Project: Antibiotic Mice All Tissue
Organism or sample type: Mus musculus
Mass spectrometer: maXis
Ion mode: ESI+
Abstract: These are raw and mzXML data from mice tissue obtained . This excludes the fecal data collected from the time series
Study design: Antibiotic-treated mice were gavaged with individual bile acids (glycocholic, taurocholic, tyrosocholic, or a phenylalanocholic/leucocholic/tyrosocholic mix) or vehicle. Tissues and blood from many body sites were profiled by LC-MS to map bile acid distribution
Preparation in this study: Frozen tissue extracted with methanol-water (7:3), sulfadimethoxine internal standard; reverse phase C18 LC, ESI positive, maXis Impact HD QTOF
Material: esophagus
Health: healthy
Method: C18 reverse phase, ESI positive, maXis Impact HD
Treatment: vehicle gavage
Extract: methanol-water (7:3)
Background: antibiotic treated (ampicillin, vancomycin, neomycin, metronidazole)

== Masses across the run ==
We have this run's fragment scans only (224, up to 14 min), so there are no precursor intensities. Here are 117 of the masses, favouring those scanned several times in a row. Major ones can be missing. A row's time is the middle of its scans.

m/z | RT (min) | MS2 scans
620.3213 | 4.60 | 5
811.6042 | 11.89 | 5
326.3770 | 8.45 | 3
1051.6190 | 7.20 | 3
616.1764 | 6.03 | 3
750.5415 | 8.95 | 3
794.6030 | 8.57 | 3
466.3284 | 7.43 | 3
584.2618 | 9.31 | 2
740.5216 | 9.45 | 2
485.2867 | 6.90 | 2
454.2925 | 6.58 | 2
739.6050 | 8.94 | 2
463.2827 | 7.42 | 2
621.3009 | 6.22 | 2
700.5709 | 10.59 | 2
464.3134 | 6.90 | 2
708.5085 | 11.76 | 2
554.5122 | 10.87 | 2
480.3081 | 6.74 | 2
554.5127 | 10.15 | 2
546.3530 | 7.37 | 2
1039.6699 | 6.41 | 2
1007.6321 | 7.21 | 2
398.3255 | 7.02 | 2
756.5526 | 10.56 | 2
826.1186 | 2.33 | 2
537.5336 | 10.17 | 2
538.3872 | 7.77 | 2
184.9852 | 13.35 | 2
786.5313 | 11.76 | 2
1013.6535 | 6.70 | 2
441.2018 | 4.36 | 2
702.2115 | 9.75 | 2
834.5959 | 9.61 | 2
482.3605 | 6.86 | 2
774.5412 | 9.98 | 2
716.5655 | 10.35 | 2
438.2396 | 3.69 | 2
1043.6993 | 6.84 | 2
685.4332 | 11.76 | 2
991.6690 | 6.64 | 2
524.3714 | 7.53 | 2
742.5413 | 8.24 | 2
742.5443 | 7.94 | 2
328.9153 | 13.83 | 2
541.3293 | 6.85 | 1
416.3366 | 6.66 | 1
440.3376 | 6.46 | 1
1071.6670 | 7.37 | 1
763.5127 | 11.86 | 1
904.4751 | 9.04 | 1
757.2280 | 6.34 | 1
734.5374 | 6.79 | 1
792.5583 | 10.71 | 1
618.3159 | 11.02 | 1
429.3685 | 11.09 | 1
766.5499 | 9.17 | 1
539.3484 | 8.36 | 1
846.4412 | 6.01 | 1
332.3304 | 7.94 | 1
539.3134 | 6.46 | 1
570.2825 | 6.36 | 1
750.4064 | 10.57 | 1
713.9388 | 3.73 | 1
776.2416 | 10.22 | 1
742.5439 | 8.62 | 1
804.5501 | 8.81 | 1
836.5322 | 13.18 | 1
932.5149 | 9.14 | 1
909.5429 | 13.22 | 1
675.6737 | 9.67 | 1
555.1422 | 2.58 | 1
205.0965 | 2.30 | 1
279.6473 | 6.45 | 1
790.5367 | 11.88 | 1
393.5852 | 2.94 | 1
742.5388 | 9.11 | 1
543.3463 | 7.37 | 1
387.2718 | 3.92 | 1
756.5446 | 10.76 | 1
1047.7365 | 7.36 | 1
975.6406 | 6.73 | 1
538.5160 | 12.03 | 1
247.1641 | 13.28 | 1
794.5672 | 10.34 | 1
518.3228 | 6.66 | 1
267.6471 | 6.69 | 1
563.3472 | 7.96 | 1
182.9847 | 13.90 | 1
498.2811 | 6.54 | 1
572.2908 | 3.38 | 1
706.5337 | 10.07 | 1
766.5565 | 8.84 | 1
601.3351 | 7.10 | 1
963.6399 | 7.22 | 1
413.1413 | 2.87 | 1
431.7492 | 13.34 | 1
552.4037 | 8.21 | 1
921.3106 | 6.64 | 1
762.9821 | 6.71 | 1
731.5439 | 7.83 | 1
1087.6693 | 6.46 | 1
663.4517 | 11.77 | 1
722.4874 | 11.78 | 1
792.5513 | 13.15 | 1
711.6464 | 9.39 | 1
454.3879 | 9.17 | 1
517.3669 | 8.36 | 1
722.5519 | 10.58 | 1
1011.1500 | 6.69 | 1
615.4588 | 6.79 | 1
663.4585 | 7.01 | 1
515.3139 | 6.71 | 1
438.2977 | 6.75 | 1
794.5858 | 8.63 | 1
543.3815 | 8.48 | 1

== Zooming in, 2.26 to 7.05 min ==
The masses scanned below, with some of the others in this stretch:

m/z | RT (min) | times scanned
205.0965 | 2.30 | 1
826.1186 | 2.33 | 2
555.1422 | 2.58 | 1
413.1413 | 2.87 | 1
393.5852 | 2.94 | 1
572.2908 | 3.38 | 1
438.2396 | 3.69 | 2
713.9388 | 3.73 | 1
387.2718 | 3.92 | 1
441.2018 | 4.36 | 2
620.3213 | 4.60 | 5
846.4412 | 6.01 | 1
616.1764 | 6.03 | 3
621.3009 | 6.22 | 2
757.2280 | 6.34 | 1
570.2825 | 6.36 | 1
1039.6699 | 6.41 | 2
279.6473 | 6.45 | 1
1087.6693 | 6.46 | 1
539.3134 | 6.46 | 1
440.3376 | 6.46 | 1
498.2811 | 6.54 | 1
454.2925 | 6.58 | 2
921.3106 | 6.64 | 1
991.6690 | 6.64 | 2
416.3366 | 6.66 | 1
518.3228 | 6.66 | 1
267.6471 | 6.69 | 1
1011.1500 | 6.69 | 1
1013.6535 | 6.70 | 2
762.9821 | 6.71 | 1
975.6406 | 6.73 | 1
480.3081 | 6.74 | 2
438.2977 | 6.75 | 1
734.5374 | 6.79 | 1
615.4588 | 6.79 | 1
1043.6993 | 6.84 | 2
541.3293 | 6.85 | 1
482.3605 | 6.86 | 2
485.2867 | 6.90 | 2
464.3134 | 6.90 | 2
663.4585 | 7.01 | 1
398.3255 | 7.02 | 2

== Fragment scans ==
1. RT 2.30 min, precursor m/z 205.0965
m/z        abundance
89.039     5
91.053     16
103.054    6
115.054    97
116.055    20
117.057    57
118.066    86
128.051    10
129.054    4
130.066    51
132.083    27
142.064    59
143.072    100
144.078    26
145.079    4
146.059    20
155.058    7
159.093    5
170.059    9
[M+H]+, C11H12N2O2, NC(Cc1c[nH]c2ccccc12)C(=O)O, Tryptophan [level 2]. (Organoheterocyclic compounds / Indoles and derivatives).
Peak formulas, by exact mass: 89.039 C7H5+ | 103.054 C8H7+ | 115.054 C9H7+ loss of C2H6N2O2 | 117.057 C8H7N+• | 130.066 C9H8N+ indolylmethyl (quinolinium) | 142.064 C10H8N+ loss of CH5NO2 | 143.072 C10H9N+• | 146.059 C9H8NO+ loss of C2H5NO | 170.059 C11H8NO+ loss of H2O + NH3

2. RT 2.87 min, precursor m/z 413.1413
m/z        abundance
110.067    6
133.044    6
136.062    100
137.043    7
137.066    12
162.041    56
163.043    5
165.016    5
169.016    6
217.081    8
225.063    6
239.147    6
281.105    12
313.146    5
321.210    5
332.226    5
Likely N6-Threonylcarbamoyladenosine, CC(O)C(NC(=O)Nc1ncnc2c1ncn2C1OC(CO)C(O)C1O)C(=O)O (C15H20N6O8, [M+H]+). Class: Purine nucleosides. This scan alone may not settle the call.
Ranked candidates for C15H20N6O8 [M+H]+: N6-Threonylcarbamoyladenosine, CC(O)C(NC(=O)Nc1ncnc2c1ncn2C1OC(CO)C(O)C1O)C(=O)O (72%) | CC(O)C(N)C(=O)OC(=O)Nc1ncnc2c1ncn2C1OC(CO)C(O)C1O (3%) | something else (25%)
Peak formulas, by exact mass: 162.041 C6H4N5O+ | 217.081 C8H13N2O5+

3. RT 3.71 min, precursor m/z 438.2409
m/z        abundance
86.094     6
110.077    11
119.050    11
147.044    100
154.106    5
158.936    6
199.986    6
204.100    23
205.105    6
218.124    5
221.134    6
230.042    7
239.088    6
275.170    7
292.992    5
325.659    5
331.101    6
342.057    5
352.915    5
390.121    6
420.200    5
[M+H]+ of C25H31N3O4; best candidate, uncertain: Dicoumaroyl Spermidine, O=C(C=Cc1ccc(O)cc1)NCCCCNCCCNC(=O)C=Cc1ccc(O)cc1. This scan alone may not settle the call.
Ranked candidates for C25H31N3O4 [M+H]+: Dicoumaroyl Spermidine, O=C(C=Cc1ccc(O)cc1)NCCCCNCCCNC(=O)C=Cc1ccc(O)cc1 (64%) | O=C1CC(c2ccc(O)cc2)NCCCN(C(=O)C=Cc2ccc(O)cc2)CCCCN1 (3%) | something else (33%)
Peak formulas, by exact mass: 147.044 C9H7O2+ | 204.100 C12H14NO2+

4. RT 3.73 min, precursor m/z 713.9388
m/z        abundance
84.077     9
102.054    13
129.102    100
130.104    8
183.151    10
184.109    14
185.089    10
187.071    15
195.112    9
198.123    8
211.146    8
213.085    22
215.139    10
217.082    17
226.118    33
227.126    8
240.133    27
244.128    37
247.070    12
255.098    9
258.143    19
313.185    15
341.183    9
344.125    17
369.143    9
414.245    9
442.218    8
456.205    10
Fragments with one fitting formula: 129.102 C6H13N2O+, 102.054 C4H8NO2+. No confident formula. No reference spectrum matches.

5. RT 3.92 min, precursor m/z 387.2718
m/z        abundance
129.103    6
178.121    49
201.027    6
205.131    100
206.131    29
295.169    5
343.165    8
The ion is C20H36N4NaO2+.
Peak formulas, by exact mass: 178.121 C11H16NO+ | 205.131 C10H18N2NaO+

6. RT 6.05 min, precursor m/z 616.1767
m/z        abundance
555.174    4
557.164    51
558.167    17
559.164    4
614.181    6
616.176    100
Ranked ion formulas (unconfirmed): C28H30N3O13+ 0.36. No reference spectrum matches.

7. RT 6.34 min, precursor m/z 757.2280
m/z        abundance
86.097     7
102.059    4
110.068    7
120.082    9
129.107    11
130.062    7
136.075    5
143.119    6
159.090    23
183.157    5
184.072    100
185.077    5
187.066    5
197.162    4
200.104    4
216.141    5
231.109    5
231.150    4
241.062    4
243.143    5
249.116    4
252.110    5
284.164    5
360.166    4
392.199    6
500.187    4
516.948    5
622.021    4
Fragments with one fitting formula: 159.090 C10H11N2+, 86.097 C5H12N+. Often a marker: 159.090 (tryptophan immonium); isomers are possible. No confident formula. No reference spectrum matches.

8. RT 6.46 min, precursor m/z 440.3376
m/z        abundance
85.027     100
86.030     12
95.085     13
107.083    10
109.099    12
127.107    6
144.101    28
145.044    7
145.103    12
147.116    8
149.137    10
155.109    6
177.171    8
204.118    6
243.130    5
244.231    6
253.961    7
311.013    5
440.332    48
acylcarnitine; CAR 18:2;O; C25H45NO5; [M+H]+.
Peak formulas, by exact mass: 85.027 C4H5O2+ | 95.085 C7H11+ | 144.101 C7H14NO2+ | 147.116 C11H15+ | 440.332 C25H46NO5+ precursor

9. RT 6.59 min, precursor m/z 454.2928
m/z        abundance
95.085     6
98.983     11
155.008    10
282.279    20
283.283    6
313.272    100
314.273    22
Fragments are those of a lysophosphatidylethanolamine. Mass fits LPE 16:0, C21H44NO7P, as [M+H]+.
Peak formulas, by exact mass: 95.085 C7H11+ | 98.983 H4O4P+ | 282.279 C18H36NO+ | 313.272 C19H37O3+

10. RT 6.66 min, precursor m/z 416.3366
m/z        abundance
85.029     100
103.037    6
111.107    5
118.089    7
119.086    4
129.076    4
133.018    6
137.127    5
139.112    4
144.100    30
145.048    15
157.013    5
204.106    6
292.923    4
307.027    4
[M+H]+ of CAR 16:0;O, C23H45NO5 (rule-based lipid annotation).
Peak formulas, by exact mass: 85.029 C4H5O2+ | 119.086 C9H11+ | 145.048 C6H9O4+

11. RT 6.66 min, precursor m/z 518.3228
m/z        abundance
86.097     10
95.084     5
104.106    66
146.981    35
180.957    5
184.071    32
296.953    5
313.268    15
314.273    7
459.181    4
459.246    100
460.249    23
[M+Na]+ of C24H50NO7P. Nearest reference: LPC 16:0; the fit is partial. Compound class: lysophosphatidylcholine.
Peak formulas, by exact mass: 95.084 C7H11+ | 104.106 C5H14NO+ | 146.981 C2H5NaO4P+ | 459.246 C21H41NaO7P+ loss of C3H9N

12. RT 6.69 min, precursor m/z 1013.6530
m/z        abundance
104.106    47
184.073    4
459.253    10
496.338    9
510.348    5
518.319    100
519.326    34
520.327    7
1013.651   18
Appears at about the same time as scan 11, and the two masses fit one molecule, C24H50NO7P, as [M+Na]+ there and [2M+Na]+ here. So this ion is probably C48H100N2NaO14P2+.
Peak formulas, by exact mass: 104.106 C5H14NO+ | 1013.651 C48H100N2NaO14P2+ precursor

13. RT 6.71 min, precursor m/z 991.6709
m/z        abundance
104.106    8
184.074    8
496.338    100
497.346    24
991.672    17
Comes out with scan 11, and the two masses fit one molecule, C24H50NO7P, as [M+Na]+ there and [2M+H]+ here. That would make the ion C48H101N2O14P2+.
Peak formulas, by exact mass: 104.106 C5H14NO+ | 991.672 C48H101N2O14P2+ precursor

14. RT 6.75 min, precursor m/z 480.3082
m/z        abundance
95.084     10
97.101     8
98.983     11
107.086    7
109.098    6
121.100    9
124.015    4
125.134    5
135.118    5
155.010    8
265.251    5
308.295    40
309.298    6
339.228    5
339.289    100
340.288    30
Level 3: LPE 18:1 | C23H46NO7P | [M+H]+.
Peak formulas, by exact mass: 97.101 C7H13+ | 98.983 H4O4P+ | 107.086 C8H11+ | 121.100 C9H13+ | 124.015 C2H7NO3P+ | 155.010 C3H8O5P+ | 265.251 C18H33O+ | 308.295 C20H38NO+ | 339.228 C16H36O5P+ | 339.289 C21H39O3+

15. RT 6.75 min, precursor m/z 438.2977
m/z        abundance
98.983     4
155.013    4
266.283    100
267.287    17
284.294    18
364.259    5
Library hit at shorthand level: LPE O-16:1 | C21H44NO6P | [M+H]+. Compound class: ether lysophosphatidylethanolamine.
Peak formulas, by exact mass: 98.983 H4O4P+ | 266.283 C18H36N+ | 284.294 C18H38NO+ | 364.259 C18H39NO4P+ loss of C3H6O2

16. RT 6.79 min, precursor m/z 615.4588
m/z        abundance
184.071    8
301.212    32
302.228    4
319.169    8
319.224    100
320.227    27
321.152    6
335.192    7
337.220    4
The ion is C36H64NaO6+. Class: Fatty Acyls.
Peak formulas, by exact mass: 301.212 C18H30NaO2+

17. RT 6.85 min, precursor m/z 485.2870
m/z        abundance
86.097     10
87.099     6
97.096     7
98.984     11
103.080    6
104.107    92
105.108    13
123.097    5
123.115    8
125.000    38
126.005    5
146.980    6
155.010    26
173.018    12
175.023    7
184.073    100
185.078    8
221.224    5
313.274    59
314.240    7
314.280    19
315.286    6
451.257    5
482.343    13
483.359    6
Fragments with one fitting formula: 104.107 C5H14NO+, 86.097 C5H12N+. Often a marker: 104.107 (choline); isomers are possible. No confident formula. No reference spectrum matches.

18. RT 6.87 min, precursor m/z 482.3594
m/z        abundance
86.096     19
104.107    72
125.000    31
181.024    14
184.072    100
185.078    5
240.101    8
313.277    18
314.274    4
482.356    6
[M+H]+ of C24H52NO6P. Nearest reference: LPC O-16:0; the fit is partial. (ether lysophosphatidylcholine).
Peak formulas, by exact mass: 86.096 C5H12N+ | 104.107 C5H14NO+ | 125.000 C2H6O4P+ | 482.356 C24H53NO6P+ precursor

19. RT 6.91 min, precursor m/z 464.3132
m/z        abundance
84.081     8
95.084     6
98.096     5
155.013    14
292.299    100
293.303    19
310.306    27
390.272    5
Likely formula C23H46NO6P ([M+H]+, ion C23H47NO6P+). Class: Glycerophospholipids.
Ranked candidates for C23H46NO6P [M+H]+: CCCCCC=CCC=CCCCCCCCCNCCOP(=O)(O)OCC(O)CO (in silico) (14%) | something else (86%)
Peak formulas, by exact mass: 84.081 C5H10N+ | 98.096 C6H12N+ | 292.299 C20H38N+

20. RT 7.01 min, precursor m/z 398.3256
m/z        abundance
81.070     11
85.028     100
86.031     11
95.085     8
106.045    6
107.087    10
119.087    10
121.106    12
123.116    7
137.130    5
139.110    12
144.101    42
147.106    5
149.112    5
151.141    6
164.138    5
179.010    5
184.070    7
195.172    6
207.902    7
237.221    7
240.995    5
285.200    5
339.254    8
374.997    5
Lipid: CAR 16:1 (C23H43NO4, [M+H]+). The chain is known only by its carbons and double bonds.
Peak formulas, by exact mass: 81.070 C6H9+ | 85.028 C4H5O2+ | 95.085 C7H11+ | 123.116 C9H15+ | 144.101 C7H14NO2+ | 237.221 C16H29O+

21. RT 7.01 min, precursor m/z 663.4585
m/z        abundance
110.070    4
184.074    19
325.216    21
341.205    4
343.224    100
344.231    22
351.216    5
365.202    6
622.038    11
Ranked ion formulas (unconfirmed): C37H63N2O8+ 0.09. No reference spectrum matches.

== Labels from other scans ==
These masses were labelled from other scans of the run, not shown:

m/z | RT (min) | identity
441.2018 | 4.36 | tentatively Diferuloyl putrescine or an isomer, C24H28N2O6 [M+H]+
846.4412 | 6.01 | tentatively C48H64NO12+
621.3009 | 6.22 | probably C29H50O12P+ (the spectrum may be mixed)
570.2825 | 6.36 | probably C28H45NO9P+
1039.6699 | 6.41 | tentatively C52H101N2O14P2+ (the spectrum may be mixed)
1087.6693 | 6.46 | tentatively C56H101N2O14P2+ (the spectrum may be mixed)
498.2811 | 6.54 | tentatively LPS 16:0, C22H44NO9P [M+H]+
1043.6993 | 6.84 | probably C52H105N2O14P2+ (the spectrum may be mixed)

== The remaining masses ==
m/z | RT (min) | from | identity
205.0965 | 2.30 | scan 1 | putatively Tryptophan, C11H12N2O2 [M+H]+
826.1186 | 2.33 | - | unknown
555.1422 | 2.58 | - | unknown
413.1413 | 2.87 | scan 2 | likely N6-Threonylcarbamoyladenosine, C15H20N6O8 [M+H]+
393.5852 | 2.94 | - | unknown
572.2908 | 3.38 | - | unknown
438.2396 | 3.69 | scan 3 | tentatively Dicoumaroyl Spermidine, C25H31N3O4 [M+H]+
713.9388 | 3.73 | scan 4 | unknown
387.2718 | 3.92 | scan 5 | C20H36N4NaO2+
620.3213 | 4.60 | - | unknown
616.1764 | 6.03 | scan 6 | unknown
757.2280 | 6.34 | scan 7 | unknown
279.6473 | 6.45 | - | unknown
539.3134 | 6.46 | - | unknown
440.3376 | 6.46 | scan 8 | CAR 18:2;O, C25H45NO5 [M+H]+
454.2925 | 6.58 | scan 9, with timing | LPE 16:0, C21H44NO7P [M+H]+, though it may just be [M+K]+ of the molecule that gives 416.3366 (CAR 16:0;O)
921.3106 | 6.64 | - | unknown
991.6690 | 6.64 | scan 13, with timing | probably [2M+H]+ of the molecule that gives 518.3228 (tentatively LPC 16:0 or an isomer)
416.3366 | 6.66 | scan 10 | CAR 16:0;O, C23H45NO5 [M+H]+
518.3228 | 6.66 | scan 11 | tentatively LPC 16:0 or an isomer, C24H50NO7P [M+Na]+
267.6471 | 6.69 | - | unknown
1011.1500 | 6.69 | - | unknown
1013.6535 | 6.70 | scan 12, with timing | probably [2M+Na]+ of the molecule that gives 518.3228 (tentatively LPC 16:0 or an isomer)
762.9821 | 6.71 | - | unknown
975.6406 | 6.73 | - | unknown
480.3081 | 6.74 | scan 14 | LPE 18:1, C23H46NO7P [M+H]+
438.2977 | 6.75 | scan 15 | putatively LPE O-16:1, C21H44NO6P [M+H]+
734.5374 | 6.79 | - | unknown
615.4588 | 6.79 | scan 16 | C36H64NaO6+
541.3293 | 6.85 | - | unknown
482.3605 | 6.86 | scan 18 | tentatively LPC O-16:0 or an isomer, C24H52NO6P [M+H]+
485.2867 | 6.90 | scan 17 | unknown
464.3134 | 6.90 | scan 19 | probably C23H46NO6P [M+H]+
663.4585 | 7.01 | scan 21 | unknown
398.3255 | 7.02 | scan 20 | CAR 16:1, C23H43NO4 [M+H]+

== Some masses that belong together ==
- At 6.66 min, 3 masses probably come from one molecule, tentatively LPC 16:0 or an isomer (C24H50NO7P): 518.3228 [M+Na]+, 991.6690 [2M+H]+ and 1013.6535 [2M+Na]+.